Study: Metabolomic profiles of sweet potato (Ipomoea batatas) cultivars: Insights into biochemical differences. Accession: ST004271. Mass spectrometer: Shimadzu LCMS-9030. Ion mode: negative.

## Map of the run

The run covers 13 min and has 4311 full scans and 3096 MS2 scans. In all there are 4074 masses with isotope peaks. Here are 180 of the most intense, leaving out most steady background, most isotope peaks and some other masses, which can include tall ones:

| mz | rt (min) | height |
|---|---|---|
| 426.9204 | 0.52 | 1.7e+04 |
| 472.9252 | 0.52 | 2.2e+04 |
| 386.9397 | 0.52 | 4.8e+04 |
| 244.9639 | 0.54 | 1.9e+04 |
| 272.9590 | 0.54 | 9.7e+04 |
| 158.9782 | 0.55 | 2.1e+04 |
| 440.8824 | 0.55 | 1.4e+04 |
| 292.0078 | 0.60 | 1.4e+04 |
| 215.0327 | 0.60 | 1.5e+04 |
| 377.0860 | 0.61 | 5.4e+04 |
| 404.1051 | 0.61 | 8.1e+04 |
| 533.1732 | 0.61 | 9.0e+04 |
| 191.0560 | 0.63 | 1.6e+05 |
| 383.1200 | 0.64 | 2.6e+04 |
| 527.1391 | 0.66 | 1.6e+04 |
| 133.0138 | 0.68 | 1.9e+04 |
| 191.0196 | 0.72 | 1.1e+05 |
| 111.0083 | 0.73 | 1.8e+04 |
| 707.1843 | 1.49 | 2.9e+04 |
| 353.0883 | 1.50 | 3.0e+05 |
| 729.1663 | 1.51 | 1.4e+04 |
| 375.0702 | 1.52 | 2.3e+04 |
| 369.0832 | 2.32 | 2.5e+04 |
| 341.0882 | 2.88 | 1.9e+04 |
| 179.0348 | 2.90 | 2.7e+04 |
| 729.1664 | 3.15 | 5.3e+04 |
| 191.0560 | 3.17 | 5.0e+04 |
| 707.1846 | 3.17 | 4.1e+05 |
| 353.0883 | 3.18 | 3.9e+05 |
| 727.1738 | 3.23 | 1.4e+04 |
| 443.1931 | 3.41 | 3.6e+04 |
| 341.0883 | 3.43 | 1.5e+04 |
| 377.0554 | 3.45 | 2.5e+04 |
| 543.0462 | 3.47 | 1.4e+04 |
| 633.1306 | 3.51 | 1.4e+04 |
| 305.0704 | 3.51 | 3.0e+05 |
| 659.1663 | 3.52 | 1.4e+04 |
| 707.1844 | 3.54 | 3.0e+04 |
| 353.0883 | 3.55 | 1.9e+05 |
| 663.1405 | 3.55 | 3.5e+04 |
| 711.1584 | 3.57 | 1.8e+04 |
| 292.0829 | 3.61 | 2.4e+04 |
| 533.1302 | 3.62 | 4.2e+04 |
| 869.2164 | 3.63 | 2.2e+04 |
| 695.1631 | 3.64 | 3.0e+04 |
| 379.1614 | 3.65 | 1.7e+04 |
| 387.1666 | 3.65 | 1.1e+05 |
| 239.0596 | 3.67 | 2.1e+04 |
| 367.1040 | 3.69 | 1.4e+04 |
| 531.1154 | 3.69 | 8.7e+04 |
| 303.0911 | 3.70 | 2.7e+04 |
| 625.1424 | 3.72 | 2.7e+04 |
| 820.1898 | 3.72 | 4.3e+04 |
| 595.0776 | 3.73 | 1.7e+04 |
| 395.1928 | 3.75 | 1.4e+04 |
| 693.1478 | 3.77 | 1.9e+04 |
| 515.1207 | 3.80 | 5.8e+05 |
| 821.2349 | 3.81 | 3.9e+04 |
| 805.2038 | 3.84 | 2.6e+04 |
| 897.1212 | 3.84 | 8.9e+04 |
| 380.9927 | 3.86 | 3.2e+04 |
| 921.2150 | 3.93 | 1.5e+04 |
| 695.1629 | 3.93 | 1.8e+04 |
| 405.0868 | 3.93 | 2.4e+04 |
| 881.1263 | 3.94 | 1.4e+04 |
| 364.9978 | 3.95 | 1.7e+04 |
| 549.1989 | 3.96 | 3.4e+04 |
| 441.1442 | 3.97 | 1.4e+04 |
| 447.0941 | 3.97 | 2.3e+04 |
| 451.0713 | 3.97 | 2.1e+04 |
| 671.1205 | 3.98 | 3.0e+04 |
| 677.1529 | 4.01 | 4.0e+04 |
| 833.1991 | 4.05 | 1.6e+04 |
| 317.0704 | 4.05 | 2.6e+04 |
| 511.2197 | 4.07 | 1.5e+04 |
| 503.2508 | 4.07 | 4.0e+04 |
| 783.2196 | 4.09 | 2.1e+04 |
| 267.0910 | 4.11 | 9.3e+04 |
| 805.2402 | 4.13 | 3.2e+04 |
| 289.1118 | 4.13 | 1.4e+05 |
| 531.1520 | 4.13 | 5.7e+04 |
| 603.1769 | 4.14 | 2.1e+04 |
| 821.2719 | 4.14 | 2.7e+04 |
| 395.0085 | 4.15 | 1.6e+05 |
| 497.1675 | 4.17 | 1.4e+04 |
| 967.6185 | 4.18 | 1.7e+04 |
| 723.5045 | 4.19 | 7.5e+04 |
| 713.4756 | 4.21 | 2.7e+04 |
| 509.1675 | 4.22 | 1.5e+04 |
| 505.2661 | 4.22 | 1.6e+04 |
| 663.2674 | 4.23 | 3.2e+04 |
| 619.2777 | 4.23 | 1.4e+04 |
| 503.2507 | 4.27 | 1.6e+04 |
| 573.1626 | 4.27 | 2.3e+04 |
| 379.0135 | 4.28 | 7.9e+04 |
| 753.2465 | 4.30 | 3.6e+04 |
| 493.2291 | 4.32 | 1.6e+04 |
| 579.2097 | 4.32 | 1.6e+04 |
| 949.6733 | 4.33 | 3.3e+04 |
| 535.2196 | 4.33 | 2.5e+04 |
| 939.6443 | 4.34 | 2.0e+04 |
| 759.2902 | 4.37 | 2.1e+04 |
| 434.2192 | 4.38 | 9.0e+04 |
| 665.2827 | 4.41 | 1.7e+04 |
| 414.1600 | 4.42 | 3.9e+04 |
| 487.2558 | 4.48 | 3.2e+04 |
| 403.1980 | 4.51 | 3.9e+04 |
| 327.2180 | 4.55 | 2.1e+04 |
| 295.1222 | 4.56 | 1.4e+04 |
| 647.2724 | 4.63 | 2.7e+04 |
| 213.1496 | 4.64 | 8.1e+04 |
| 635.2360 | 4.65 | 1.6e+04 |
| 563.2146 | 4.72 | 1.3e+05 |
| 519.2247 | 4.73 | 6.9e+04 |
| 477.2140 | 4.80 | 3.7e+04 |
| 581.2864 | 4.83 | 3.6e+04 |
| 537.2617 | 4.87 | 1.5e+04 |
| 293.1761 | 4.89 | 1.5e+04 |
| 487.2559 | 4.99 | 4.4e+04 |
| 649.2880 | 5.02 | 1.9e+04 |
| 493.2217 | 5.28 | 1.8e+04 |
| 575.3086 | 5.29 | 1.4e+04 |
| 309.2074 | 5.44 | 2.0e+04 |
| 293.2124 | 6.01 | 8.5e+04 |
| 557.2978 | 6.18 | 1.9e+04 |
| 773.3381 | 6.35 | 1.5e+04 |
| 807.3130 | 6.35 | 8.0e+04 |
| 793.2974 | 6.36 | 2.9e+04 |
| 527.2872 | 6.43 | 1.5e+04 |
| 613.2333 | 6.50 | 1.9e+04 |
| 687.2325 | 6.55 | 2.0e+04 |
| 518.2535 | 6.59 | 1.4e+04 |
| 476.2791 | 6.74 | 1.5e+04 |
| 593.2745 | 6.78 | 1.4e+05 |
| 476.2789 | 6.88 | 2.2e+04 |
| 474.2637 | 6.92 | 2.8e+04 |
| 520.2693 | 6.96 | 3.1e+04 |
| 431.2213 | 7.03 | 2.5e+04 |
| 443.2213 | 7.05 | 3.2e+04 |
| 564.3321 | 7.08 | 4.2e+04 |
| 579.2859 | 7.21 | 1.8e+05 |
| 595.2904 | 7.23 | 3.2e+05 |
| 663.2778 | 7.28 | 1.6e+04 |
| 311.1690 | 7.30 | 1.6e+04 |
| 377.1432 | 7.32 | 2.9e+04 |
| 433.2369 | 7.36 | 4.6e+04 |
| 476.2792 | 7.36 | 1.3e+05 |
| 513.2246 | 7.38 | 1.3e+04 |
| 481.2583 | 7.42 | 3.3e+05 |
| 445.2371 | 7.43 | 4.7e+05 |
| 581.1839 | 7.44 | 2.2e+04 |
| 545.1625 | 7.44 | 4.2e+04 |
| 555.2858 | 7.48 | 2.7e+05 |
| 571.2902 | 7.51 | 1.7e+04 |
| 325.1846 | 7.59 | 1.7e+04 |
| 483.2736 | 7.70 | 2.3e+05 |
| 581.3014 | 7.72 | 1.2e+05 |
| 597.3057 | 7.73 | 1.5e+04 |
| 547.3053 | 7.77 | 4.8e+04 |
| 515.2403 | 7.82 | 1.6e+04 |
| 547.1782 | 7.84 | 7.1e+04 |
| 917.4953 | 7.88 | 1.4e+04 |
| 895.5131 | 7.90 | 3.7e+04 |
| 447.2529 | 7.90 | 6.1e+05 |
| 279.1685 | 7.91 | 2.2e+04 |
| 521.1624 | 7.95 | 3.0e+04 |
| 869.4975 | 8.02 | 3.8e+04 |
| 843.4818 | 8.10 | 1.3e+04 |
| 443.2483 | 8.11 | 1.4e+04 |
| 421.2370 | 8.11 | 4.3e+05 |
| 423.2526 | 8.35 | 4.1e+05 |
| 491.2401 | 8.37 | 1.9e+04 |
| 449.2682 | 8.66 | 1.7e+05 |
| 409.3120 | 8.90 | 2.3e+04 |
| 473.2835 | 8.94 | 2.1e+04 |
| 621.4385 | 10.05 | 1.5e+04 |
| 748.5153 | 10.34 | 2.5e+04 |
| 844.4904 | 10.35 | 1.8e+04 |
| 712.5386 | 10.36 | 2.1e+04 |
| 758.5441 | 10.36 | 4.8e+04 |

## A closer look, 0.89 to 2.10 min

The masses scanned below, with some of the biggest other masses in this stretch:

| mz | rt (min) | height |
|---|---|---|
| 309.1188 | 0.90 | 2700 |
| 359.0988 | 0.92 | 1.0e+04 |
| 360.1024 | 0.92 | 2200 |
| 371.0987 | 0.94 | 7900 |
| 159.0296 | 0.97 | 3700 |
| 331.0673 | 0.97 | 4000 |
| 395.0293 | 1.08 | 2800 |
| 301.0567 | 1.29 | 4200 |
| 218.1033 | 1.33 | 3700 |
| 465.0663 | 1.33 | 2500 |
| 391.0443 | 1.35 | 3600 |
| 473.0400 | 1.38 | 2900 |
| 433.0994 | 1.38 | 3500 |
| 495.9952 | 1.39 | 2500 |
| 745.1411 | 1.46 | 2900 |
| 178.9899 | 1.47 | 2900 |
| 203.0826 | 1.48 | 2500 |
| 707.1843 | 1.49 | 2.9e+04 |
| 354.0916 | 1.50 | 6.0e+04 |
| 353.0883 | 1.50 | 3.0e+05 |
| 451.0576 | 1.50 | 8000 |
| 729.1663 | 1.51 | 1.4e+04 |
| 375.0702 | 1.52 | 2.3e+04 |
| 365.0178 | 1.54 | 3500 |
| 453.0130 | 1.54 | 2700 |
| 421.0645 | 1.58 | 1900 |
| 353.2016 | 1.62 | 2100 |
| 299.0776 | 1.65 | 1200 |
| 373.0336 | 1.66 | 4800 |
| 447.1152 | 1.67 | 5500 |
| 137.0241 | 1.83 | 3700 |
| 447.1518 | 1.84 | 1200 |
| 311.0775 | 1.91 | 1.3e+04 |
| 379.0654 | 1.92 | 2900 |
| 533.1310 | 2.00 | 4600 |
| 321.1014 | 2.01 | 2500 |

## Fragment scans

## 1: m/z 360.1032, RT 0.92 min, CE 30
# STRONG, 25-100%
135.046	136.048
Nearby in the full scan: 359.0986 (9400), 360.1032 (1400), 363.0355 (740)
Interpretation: Composition C15H19O10-; not identified further. What was isolated is the M+1 isotope of that ion.

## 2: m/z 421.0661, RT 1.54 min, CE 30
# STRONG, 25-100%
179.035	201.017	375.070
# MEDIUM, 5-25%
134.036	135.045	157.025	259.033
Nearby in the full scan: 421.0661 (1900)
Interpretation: Formula candidates: C17H17N4O5S2-, score 0.09. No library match.

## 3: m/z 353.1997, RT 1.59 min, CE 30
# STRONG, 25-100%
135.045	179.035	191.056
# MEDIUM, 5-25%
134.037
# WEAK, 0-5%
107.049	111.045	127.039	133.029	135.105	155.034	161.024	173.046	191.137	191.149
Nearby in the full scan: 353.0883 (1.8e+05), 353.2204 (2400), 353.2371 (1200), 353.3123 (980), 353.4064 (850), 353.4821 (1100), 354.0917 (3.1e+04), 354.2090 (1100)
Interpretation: Formula candidates: C16H33O6S-, score 0.10. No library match. The spectrum may be mixed.

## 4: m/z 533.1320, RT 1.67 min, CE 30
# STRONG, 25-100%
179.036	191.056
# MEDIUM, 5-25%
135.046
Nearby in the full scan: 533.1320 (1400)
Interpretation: Likely formula C25H26O13 ([M-H]-, ion C25H25O13-). Confidence 0.99. Class: Organooxygen compounds.
Annotated peaks:
  m/z 191.056 C7H11O6-
  m/z 135.046 C8H7O2-

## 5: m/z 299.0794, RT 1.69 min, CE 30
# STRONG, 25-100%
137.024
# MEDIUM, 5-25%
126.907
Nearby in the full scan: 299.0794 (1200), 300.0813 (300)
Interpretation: Likely formula C13H16O8 ([M-H]-, ion C13H15O8-). This scan alone may not settle the call. Confidence 0.84.
Annotated peaks:
  m/z 137.024 C7H5O3- (C6H10O5 lost)

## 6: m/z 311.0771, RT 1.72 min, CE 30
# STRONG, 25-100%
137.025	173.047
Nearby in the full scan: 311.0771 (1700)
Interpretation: Tentative composition C14H15O8-. This scan alone may not settle the call.

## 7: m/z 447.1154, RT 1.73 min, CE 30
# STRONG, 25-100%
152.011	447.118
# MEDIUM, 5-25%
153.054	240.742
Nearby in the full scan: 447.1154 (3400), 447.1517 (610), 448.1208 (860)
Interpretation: Tentatively O=C(O)c1cc(OC2OC(CO)C(O)C(O)C2OC2OCC(O)(CO)C2O)ccc1O or a related isomer (C18H24O13, [M-H]-). Confidence 0.51.
Annotated peaks:
  m/z 447.118 C18H23O13- (precursor)
  m/z 152.011 C7H4O4-•
Candidates for C18H24O13 [M-H]-, with the chance of each:
  O=C(O)c1cc(OC2OC(CO)C(O)C(O)C2OC2OCC(O)(CO)C2O)ccc1O: 28%
  other: 72%

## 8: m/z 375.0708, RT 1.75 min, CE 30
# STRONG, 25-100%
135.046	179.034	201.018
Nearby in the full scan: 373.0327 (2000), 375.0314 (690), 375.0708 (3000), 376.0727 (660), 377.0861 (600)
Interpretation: [M+Na-2H]- of C16H18O9; probably Chlorogenic Acid, O=C(C=Cc1ccc(O)c(O)c1)OC1CC(O)(C(=O)O)CC(O)C1O or a near isomer. Confidence 0.77. Class: Cinnamic acids and derivatives. Another ion of the same compound would help confirm this.
Annotated peaks:
  m/z 201.018 C9H6NaO4- (C7H10O5 lost)
  m/z 135.046 C8H7O2-

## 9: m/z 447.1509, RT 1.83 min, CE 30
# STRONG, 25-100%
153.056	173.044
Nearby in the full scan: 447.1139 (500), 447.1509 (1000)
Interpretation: Tentative composition C19H27O12-. This scan alone may not settle the call. Confidence 0.88.
Annotated peaks:
  m/z 153.056 C8H9O3-

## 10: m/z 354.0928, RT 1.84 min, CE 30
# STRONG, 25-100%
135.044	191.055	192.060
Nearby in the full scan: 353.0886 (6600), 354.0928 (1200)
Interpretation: Composition C16H17O9-; not identified further. What was isolated is the M+1 isotope of that ion.

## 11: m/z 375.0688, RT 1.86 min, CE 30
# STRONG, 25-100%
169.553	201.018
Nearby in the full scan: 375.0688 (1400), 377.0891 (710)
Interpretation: Tentatively Chlorogenic Acid, O=C(C=Cc1ccc(O)c(O)c1)OC1CC(O)(C(=O)O)CC(O)C1O or a related isomer (C16H18O9, [M+Na-2H]-). Another ion of the same compound would help confirm this. Confidence 0.58.
Annotated peaks:
  m/z 201.018 C9H6NaO4- (C7H10O5 lost)

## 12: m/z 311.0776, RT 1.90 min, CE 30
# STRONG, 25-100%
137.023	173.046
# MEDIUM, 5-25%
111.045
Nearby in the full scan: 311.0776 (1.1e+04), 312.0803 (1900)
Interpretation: Composition C14H15O8-; not identified further. Confidence 1.00.
Annotated peaks:
  m/z 173.046 C7H9O5- (C7H6O3 lost)
  m/z 137.023 C7H5O3- (C7H10O5 lost)
  m/z 111.045 C6H7O2-

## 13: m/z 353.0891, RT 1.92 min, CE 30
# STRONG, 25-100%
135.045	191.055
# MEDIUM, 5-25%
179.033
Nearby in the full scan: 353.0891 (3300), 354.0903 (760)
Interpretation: Comes out with scan 8, and together they fit one molecule, C16H18O9, as [M+Na-2H]- there and [M-H]- here. [M-H]- of C16H18O9, probably Chlorogenic Acid, O=C(C=Cc1ccc(O)c(O)c1)OC1CC(O)(C(=O)O)CC(O)C1O. Confidence 0.86.
Annotated peaks:
  m/z 191.055 C7H11O6- quinate
  m/z 135.045 C8H7O2- (piece *C=Cc1ccc(O)c(O)c1)
Candidates for C16H18O9 [M-H]-, with the chance of each:
  Chlorogenic Acid, O=C(C=Cc1ccc(O)c(O)c1)OC1CC(O)(C(=O)O)CC(O)C1O: 86%
  Cryptochlorogenic acid, O=C(C=Cc1ccc(O)c(O)c1)OC1C(O)CC(O)(C(=O)O)CC1O: 4%
  other: 10%

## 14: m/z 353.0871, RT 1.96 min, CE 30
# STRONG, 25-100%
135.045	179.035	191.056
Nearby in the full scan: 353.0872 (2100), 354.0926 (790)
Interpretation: This mass peaks at the same time as that of scan 8, and the two masses fit one molecule, C16H18O9, as [M+Na-2H]- there and [M-H]- here. [M-H]- of C16H18O9, probably Chlorogenic Acid, O=C(C=Cc1ccc(O)c(O)c1)OC1CC(O)(C(=O)O)CC(O)C1O. Confidence 0.86. Class: Cinnamic acids and derivatives.
Annotated peaks:
  m/z 191.056 C7H11O6- quinate
  m/z 179.035 C9H7O4- caffeate
  m/z 135.045 C8H7O2- (piece *C=Cc1ccc(O)c(O)c1)
Candidates for C16H18O9 [M-H]-, with the chance of each:
  Chlorogenic Acid, O=C(C=Cc1ccc(O)c(O)c1)OC1CC(O)(C(=O)O)CC(O)C1O: 86%
  Cryptochlorogenic acid, O=C(C=Cc1ccc(O)c(O)c1)OC1C(O)CC(O)(C(=O)O)CC1O: 4%
  other: 10%

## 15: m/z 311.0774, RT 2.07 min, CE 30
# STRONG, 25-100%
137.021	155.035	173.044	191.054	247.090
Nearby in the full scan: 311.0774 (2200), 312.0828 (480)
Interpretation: Composition C14H15O8-; not identified further. This scan alone may not settle the call.

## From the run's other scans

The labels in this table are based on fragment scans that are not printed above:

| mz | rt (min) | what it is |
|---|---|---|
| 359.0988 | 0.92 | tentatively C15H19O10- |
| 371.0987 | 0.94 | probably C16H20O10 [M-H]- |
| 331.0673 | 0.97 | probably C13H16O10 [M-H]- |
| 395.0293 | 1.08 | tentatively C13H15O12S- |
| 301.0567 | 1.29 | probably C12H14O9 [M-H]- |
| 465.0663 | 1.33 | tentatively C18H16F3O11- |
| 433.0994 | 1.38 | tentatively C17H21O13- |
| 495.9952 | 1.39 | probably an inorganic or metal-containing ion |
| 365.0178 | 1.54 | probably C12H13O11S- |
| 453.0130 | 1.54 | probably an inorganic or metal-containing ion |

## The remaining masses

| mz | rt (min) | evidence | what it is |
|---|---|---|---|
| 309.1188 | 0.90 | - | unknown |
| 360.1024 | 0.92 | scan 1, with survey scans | probably an isotope peak of 359.0988 |
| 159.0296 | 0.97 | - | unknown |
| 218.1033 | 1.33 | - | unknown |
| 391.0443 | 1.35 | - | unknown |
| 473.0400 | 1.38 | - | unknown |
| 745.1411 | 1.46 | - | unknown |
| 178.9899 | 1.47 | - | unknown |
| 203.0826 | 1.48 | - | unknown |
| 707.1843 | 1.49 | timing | probably [2M-H]- of the molecule that gives 353.0883 (likely Chlorogenic Acid) |
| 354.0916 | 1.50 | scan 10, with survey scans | probably an isotope peak of 353.0883 |
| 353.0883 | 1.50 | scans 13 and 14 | likely Chlorogenic Acid, C16H18O9 [M-H]- |
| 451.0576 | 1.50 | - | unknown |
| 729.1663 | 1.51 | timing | probably [2M+Na-2H]- of the molecule that gives 353.0883 (likely Chlorogenic Acid) |
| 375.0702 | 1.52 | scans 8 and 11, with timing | probably [M+Na-2H]- of the molecule that gives 353.0883 (likely Chlorogenic Acid) |
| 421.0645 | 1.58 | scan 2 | unknown |
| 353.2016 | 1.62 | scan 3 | unknown |
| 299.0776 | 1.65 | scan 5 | probably C13H16O8 [M-H]- |
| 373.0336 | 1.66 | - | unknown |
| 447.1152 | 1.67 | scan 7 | tentatively O=C(O)c1cc(OC2OC(CO)C(O)C(O)C2OC2OCC(O)(CO)C2O)ccc1O or an isomer, C18H24O13 [M-H]- |
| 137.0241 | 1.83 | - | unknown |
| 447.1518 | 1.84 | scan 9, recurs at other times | tentatively C19H27O12- (perhaps background, or a peak's tail) |
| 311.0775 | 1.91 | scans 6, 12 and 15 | tentatively C14H15O8- |
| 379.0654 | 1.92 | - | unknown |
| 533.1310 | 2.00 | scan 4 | probably C25H26O13 [M-H]- |
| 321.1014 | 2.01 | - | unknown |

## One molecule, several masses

- At 1.50 min, 4 masses probably come from one molecule, likely Chlorogenic Acid (C16H18O9): 353.0883 [M-H]-, 375.0702 [M+Na-2H]-, 707.1843 [2M-H]- and 729.1663 [2M+Na-2H]-.